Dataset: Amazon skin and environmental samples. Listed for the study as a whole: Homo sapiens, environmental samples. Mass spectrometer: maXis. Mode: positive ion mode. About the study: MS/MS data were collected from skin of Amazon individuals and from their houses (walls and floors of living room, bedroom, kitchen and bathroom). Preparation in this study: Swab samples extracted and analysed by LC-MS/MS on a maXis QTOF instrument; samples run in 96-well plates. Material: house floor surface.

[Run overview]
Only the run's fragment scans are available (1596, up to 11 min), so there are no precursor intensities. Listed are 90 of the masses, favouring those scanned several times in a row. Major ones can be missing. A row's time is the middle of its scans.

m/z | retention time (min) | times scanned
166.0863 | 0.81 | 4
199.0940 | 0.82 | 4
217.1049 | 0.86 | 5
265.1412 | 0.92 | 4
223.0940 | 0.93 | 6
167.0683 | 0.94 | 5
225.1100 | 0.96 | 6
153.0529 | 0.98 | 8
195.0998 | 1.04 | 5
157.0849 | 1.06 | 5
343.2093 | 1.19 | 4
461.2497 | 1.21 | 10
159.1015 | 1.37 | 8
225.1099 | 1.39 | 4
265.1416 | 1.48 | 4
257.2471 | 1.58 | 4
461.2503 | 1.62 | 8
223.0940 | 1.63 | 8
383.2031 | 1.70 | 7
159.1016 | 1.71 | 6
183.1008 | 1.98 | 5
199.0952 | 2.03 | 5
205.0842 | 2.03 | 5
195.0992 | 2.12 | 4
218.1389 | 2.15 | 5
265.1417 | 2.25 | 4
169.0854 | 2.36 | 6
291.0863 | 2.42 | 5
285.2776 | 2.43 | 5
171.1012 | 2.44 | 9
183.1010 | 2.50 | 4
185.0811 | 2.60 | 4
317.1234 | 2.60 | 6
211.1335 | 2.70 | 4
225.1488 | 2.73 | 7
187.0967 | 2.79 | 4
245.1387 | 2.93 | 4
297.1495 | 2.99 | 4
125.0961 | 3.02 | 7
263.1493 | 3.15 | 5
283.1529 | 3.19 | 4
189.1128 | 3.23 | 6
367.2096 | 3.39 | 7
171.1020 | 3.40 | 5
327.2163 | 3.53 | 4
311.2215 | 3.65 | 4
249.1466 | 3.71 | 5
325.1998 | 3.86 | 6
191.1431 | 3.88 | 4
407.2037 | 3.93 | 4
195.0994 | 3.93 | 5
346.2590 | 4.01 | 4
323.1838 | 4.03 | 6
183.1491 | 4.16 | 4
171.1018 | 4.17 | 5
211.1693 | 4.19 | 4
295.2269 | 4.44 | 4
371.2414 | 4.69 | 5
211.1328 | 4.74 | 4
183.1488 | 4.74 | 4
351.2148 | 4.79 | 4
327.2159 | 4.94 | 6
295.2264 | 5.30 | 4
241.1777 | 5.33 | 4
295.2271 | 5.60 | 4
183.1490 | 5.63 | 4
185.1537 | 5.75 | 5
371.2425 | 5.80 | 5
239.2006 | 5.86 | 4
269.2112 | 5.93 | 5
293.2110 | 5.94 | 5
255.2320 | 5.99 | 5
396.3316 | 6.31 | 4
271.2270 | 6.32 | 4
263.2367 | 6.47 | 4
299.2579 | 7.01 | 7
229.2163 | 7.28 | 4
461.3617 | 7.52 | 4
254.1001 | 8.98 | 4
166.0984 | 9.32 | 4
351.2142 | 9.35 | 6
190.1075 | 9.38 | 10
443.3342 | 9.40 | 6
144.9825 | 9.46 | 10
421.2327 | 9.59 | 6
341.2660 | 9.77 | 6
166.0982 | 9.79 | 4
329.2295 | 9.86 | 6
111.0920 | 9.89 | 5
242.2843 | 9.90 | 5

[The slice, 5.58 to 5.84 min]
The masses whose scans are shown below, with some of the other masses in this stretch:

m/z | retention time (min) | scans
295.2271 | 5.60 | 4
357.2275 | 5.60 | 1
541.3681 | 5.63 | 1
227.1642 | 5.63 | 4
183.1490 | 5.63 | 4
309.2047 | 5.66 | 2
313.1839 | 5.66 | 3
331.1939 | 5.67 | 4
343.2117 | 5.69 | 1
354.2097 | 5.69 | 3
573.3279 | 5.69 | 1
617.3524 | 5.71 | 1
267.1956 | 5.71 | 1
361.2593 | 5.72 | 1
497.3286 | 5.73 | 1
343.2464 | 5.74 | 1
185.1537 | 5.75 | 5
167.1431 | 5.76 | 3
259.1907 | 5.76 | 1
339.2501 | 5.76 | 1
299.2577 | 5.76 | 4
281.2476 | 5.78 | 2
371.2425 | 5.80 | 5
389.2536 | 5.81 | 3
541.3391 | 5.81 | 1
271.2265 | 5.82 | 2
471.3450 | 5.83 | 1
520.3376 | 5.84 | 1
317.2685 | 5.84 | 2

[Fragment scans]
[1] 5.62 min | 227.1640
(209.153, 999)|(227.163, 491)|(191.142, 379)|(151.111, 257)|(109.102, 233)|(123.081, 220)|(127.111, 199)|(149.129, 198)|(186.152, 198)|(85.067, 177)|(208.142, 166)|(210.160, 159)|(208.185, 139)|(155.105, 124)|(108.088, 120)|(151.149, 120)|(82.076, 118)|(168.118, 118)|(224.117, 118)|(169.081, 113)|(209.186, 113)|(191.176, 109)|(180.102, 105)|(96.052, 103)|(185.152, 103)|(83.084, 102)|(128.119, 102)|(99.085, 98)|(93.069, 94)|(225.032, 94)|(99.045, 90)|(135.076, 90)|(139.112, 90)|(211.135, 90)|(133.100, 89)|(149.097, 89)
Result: Neutral losses: H2O to 209.153, 2 H2O to 191.142, C2H2O to 185.152. Assigned ions: 209.153 C13H21O2+, 191.142 C13H19O+, 151.111 C10H15O+, 123.081 C8H11O+. The ion is C13H23O3+.

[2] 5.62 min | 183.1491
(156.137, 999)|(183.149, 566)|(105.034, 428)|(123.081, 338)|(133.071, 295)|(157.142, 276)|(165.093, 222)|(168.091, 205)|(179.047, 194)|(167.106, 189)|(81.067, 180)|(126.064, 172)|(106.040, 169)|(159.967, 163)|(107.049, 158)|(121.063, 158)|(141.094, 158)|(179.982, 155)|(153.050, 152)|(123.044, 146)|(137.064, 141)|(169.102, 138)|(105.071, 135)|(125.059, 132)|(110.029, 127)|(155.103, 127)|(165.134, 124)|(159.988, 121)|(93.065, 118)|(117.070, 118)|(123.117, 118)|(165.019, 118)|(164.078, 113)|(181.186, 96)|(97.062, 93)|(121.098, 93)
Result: Neutral losses: HCN to 156.137. Best ion formula, uncertain: C10H19N2O+. Much of the strong signal is not assigned to this ion.

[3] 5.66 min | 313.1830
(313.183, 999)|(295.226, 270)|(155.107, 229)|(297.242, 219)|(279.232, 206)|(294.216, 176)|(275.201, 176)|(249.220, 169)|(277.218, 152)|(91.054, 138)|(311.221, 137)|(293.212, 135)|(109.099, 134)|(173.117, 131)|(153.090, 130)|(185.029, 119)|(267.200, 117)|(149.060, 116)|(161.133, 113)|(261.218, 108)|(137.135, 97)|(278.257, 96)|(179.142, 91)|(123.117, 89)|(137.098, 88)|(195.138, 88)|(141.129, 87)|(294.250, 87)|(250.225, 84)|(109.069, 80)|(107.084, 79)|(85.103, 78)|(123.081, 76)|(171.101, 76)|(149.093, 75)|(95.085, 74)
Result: Fragments with one fitting formula: 161.133 C12H17+, 123.117 C9H15+, 123.081 C8H11O+, 91.054 C7H7+. Often a marker: 91.054 (benzyl or tropylium); isomers are possible. Formula: undetermined. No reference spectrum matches.

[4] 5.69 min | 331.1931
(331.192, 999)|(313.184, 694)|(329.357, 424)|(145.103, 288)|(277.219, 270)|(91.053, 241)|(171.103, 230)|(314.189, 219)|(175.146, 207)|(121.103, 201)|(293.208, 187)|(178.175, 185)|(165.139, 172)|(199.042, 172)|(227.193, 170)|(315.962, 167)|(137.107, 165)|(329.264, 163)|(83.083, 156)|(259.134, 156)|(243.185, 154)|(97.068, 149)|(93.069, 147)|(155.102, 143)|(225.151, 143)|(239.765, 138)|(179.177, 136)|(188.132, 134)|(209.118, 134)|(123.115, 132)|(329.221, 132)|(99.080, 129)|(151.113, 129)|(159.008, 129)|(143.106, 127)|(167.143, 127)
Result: Neutral losses: H2O to 313.184. Best ion formula, uncertain: C20H27O4+. This scan alone may not settle the call. Much of the strong signal is not assigned to this ion.

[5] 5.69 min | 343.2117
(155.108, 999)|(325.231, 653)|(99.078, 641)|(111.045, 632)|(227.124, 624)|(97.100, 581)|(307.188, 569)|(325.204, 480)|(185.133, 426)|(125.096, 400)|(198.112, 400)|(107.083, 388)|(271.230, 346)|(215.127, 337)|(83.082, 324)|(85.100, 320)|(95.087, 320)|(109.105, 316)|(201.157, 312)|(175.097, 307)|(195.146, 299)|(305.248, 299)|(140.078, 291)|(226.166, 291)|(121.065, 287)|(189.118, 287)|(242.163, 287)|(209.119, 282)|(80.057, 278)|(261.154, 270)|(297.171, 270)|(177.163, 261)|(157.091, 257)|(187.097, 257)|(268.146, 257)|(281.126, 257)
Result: Best ion formula, uncertain: C18H31O6+. This scan alone may not settle the call.

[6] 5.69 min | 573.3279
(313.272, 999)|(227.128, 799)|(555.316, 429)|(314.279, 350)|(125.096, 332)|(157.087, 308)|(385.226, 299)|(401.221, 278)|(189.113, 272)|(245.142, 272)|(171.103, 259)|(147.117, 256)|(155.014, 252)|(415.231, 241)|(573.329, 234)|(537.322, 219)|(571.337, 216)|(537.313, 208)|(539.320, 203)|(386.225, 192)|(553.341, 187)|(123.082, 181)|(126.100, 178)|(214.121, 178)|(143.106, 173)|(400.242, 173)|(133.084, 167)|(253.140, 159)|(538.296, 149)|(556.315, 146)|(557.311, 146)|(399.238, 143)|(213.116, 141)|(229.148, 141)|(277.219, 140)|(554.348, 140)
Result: Neutral losses: H2O to 555.316. Fragments with one fitting formula: 147.117 C11H15+. Formula: undetermined. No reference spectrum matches.

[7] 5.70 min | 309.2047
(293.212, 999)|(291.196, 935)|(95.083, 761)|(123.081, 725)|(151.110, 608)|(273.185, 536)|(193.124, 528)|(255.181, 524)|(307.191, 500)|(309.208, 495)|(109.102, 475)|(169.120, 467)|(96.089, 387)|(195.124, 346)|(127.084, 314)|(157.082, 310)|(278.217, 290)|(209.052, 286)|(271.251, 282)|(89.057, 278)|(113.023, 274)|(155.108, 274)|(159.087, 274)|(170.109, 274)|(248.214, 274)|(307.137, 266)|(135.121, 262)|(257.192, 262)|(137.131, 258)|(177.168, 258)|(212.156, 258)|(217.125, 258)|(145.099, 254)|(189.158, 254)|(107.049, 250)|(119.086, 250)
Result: Best ion formula, uncertain: C18H29O4+. This scan alone may not settle the call. Much of the strong signal is not assigned to this ion.

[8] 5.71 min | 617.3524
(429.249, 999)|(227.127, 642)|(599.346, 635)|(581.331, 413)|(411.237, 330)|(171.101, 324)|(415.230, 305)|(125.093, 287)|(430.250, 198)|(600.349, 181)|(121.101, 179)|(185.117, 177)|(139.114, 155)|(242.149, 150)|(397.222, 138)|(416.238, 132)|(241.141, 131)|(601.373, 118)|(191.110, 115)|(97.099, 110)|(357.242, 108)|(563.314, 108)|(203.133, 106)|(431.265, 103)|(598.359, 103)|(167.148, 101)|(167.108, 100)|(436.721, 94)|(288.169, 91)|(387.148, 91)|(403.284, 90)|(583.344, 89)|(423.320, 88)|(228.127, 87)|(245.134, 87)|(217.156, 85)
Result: Neutral losses: 2 H2O to 581.331. Best ion formula, uncertain: C31H53O12+.

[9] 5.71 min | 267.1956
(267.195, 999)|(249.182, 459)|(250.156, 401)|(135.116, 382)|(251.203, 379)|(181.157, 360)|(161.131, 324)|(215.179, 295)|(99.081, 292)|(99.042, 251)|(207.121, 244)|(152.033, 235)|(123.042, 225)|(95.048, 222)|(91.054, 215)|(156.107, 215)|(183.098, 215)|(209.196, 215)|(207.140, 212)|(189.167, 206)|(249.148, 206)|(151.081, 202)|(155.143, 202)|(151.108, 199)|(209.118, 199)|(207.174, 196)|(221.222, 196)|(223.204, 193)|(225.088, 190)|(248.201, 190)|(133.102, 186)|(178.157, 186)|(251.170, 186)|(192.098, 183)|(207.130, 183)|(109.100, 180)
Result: Neutral losses: C2H4O2 to 207.174. The ion is C16H27O3+. This scan alone may not settle the call.

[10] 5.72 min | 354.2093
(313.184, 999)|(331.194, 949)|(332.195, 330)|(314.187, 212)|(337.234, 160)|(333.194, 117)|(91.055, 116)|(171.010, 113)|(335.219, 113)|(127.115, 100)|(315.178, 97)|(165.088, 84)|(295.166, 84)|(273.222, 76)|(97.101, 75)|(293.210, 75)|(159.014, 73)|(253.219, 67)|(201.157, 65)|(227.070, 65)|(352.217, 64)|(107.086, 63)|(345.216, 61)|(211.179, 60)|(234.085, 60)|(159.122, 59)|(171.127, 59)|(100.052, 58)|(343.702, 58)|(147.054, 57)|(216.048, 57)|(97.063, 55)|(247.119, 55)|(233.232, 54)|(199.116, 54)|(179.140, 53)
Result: Fragments with one fitting formula: 107.086 C8H11+, 97.101 C7H13+, 91.055 C7H7+. Formula: undetermined. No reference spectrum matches.

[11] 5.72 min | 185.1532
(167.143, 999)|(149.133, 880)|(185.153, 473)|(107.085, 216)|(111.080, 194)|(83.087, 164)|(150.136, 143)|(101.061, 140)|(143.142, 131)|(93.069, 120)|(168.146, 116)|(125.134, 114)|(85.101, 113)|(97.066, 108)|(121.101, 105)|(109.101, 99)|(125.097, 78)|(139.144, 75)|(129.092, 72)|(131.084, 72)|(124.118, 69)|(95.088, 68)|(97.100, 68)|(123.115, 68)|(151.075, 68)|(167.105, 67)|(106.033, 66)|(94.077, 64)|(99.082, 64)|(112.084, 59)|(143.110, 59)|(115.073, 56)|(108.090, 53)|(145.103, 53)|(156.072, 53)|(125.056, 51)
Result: The ion is C11H21O2+. Confidence 1.00. Likely class: Lactones.

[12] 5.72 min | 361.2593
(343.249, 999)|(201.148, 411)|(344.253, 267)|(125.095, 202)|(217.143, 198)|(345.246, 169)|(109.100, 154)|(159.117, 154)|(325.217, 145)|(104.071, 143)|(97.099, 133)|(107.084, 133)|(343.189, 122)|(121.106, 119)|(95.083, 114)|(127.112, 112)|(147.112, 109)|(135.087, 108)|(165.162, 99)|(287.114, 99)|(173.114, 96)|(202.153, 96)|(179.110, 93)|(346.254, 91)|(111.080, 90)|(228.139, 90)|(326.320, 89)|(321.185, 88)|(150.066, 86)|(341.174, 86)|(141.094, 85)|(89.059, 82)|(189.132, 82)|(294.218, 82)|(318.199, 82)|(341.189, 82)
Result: Neutral losses: H2O to 343.249. Likely formula C19H36O6 ([M+H]+, ion C19H37O6+). This scan alone may not settle the call. Confidence 0.72.

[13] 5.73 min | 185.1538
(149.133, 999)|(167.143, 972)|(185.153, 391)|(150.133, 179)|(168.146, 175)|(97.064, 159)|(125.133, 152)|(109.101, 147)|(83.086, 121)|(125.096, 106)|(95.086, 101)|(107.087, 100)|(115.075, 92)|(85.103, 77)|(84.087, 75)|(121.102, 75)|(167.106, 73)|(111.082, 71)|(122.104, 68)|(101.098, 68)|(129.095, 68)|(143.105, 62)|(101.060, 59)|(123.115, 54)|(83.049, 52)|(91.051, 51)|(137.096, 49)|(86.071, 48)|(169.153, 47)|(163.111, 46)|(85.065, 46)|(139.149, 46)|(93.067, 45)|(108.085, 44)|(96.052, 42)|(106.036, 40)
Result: Neutral losses: H2O to 167.143, 2 H2O to 149.133, C2H4O2 to 125.133. [M+H]+ of C11H20O2; probably delta-Undecalactone, CCCCCCC1CCCC(=O)O1 or a near isomer. Confidence 0.88.
Ranked candidates for C11H20O2 [M+H]+: delta-Undecalactone, CCCCCCC1CCCC(=O)O1, p=0.22; CCCCCCC1(C)CCC(=O)O1, p=0.07; not listed, p=0.71

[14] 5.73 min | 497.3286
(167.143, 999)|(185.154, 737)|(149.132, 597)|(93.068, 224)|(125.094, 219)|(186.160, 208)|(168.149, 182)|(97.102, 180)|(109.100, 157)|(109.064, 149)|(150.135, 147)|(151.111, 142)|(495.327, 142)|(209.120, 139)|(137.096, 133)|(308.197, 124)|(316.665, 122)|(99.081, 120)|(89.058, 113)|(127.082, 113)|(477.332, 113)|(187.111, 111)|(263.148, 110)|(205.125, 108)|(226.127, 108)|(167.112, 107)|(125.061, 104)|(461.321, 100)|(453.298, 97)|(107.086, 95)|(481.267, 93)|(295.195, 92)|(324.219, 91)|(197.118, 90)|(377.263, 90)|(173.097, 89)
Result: Fragments with one fitting formula: 149.132 C11H17+, 137.096 C9H13O+, 125.061 C7H9O2+, 109.100 C8H13+, 97.102 C7H13+. Formula: undetermined. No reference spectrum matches.

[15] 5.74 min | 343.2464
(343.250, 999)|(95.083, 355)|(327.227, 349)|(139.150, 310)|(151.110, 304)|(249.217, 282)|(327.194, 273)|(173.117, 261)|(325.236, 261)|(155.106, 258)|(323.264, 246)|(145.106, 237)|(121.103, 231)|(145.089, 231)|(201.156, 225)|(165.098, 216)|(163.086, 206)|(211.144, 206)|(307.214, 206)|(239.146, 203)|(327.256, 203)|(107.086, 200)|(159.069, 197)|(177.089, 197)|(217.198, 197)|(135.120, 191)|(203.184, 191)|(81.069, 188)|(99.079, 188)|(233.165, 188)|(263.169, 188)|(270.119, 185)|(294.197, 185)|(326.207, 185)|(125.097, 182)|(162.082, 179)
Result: Neutral losses: H2O to 325.236. Best ion formula, uncertain: C19H35O5+. This scan alone may not settle the call. Much of the strong signal is not assigned to this ion.

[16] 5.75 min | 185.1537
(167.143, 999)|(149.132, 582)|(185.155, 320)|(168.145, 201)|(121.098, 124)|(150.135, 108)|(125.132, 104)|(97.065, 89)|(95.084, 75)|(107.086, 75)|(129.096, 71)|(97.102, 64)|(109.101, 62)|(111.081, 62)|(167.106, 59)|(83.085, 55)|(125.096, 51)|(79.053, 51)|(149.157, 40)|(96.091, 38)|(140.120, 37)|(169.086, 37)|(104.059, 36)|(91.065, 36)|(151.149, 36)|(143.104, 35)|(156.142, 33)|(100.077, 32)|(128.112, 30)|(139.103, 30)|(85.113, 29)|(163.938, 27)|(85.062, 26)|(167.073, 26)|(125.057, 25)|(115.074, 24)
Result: Neutral losses: H2O to 167.143, 2 H2O to 149.132, C2H4O2 to 125.132. [M+H]+ of C11H20O2; probably delta-Undecalactone, CCCCCCC1CCCC(=O)O1 or a near isomer. Confidence 0.88. Likely class: Lactones.
Ranked candidates for C11H20O2 [M+H]+: delta-Undecalactone, CCCCCCC1CCCC(=O)O1, p=0.22; CCCCCCC1(C)CCC(=O)O1, p=0.07; not listed, p=0.71

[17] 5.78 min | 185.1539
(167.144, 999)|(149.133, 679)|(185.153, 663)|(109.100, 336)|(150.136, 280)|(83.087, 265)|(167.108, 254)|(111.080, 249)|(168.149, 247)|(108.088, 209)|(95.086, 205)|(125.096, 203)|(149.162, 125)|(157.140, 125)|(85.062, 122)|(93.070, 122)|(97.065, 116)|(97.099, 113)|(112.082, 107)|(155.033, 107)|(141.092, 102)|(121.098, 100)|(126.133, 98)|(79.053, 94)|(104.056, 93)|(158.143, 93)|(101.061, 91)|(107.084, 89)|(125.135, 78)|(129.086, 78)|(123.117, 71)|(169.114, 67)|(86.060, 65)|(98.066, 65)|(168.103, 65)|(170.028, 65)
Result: Neutral losses: H2O to 167.144, 2 H2O to 149.133. Assigned ions: 167.144 C11H19O+, 149.133 C11H17+, 111.080 C7H11O+, 109.100 C8H13+. The ion is C11H21O2+. Confidence 1.00.
Ranked candidates for C11H20O2 [M+H]+: delta-Undecalactone, CCCCCCC1CCCC(=O)O1, p=0.24; CCCCCCC1(C)CCC(=O)O1, p=0.09; 7-pentyloxepan-2-one, CCCCCC1CCCCC(=O)O1, p=0.08; 6-methyl-5-pentyloxan-2-one, CCCCCC1CCC(=O)OC1C, p=0.04; gamma-Undecalactone, CCCCCCCC1CCC(=O)O1, p=0.04; not listed, p=0.51

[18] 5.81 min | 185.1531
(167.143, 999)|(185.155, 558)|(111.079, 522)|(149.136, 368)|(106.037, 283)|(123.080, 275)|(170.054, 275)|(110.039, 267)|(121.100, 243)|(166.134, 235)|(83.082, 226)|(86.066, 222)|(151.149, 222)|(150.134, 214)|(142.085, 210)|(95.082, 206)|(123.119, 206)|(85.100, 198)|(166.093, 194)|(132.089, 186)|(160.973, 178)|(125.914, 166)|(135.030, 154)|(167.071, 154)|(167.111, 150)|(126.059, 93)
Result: Neutral losses: H2O to 167.143. Likely formula C11H20O2 ([M+H]+, ion C11H21O2+).

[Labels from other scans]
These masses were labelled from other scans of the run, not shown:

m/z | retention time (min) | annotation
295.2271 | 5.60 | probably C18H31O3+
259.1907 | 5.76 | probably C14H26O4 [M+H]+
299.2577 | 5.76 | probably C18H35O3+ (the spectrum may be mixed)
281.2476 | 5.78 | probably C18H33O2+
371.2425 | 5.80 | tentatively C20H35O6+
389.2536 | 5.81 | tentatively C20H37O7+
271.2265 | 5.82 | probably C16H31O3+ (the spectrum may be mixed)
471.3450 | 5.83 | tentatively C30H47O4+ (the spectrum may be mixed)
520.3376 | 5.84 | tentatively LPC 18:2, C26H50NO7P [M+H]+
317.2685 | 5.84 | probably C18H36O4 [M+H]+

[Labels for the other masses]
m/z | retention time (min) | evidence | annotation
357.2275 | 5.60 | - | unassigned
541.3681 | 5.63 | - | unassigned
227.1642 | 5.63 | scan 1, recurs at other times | probably C13H23O3+ (perhaps background, or a peak's tail)
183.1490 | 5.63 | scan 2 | tentatively C10H19N2O+ (the spectrum may be mixed)
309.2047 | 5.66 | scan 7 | tentatively C18H29O4+ (the spectrum may be mixed)
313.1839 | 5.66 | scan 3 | unassigned
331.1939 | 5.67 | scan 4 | tentatively C20H27O4+ (the spectrum may be mixed)
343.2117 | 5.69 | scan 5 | tentatively C18H31O6+
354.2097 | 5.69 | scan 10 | unassigned
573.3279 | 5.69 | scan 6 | unassigned
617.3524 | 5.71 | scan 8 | tentatively C31H53O12+
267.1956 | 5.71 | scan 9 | probably C16H27O3+
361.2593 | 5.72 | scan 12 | probably C19H36O6 [M+H]+
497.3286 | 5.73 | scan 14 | unassigned
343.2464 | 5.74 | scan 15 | tentatively C19H35O5+ (the spectrum may be mixed)
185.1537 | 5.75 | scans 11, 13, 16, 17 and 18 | likely delta-Undecalactone or an isomer, C11H20O2 [M+H]+
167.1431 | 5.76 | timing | probably [M+H-H2O]+ of the molecule that gives 185.1537 (likely delta-Undecalactone or an isomer)
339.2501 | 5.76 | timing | probably [M+Na]+ of the molecule that gives 317.2685 (C18H36O4)
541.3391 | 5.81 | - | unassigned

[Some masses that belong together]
- At 5.75 min, 2 masses probably come from one molecule, likely delta-Undecalactone or an isomer (C11H20O2): 185.1537 [M+H]+ and 167.1431 [M+H-H2O]+.
- At 5.84 min, 2 masses probably come from one molecule, C18H36O4: 317.2685 [M+H]+ and 339.2501 [M+Na]+.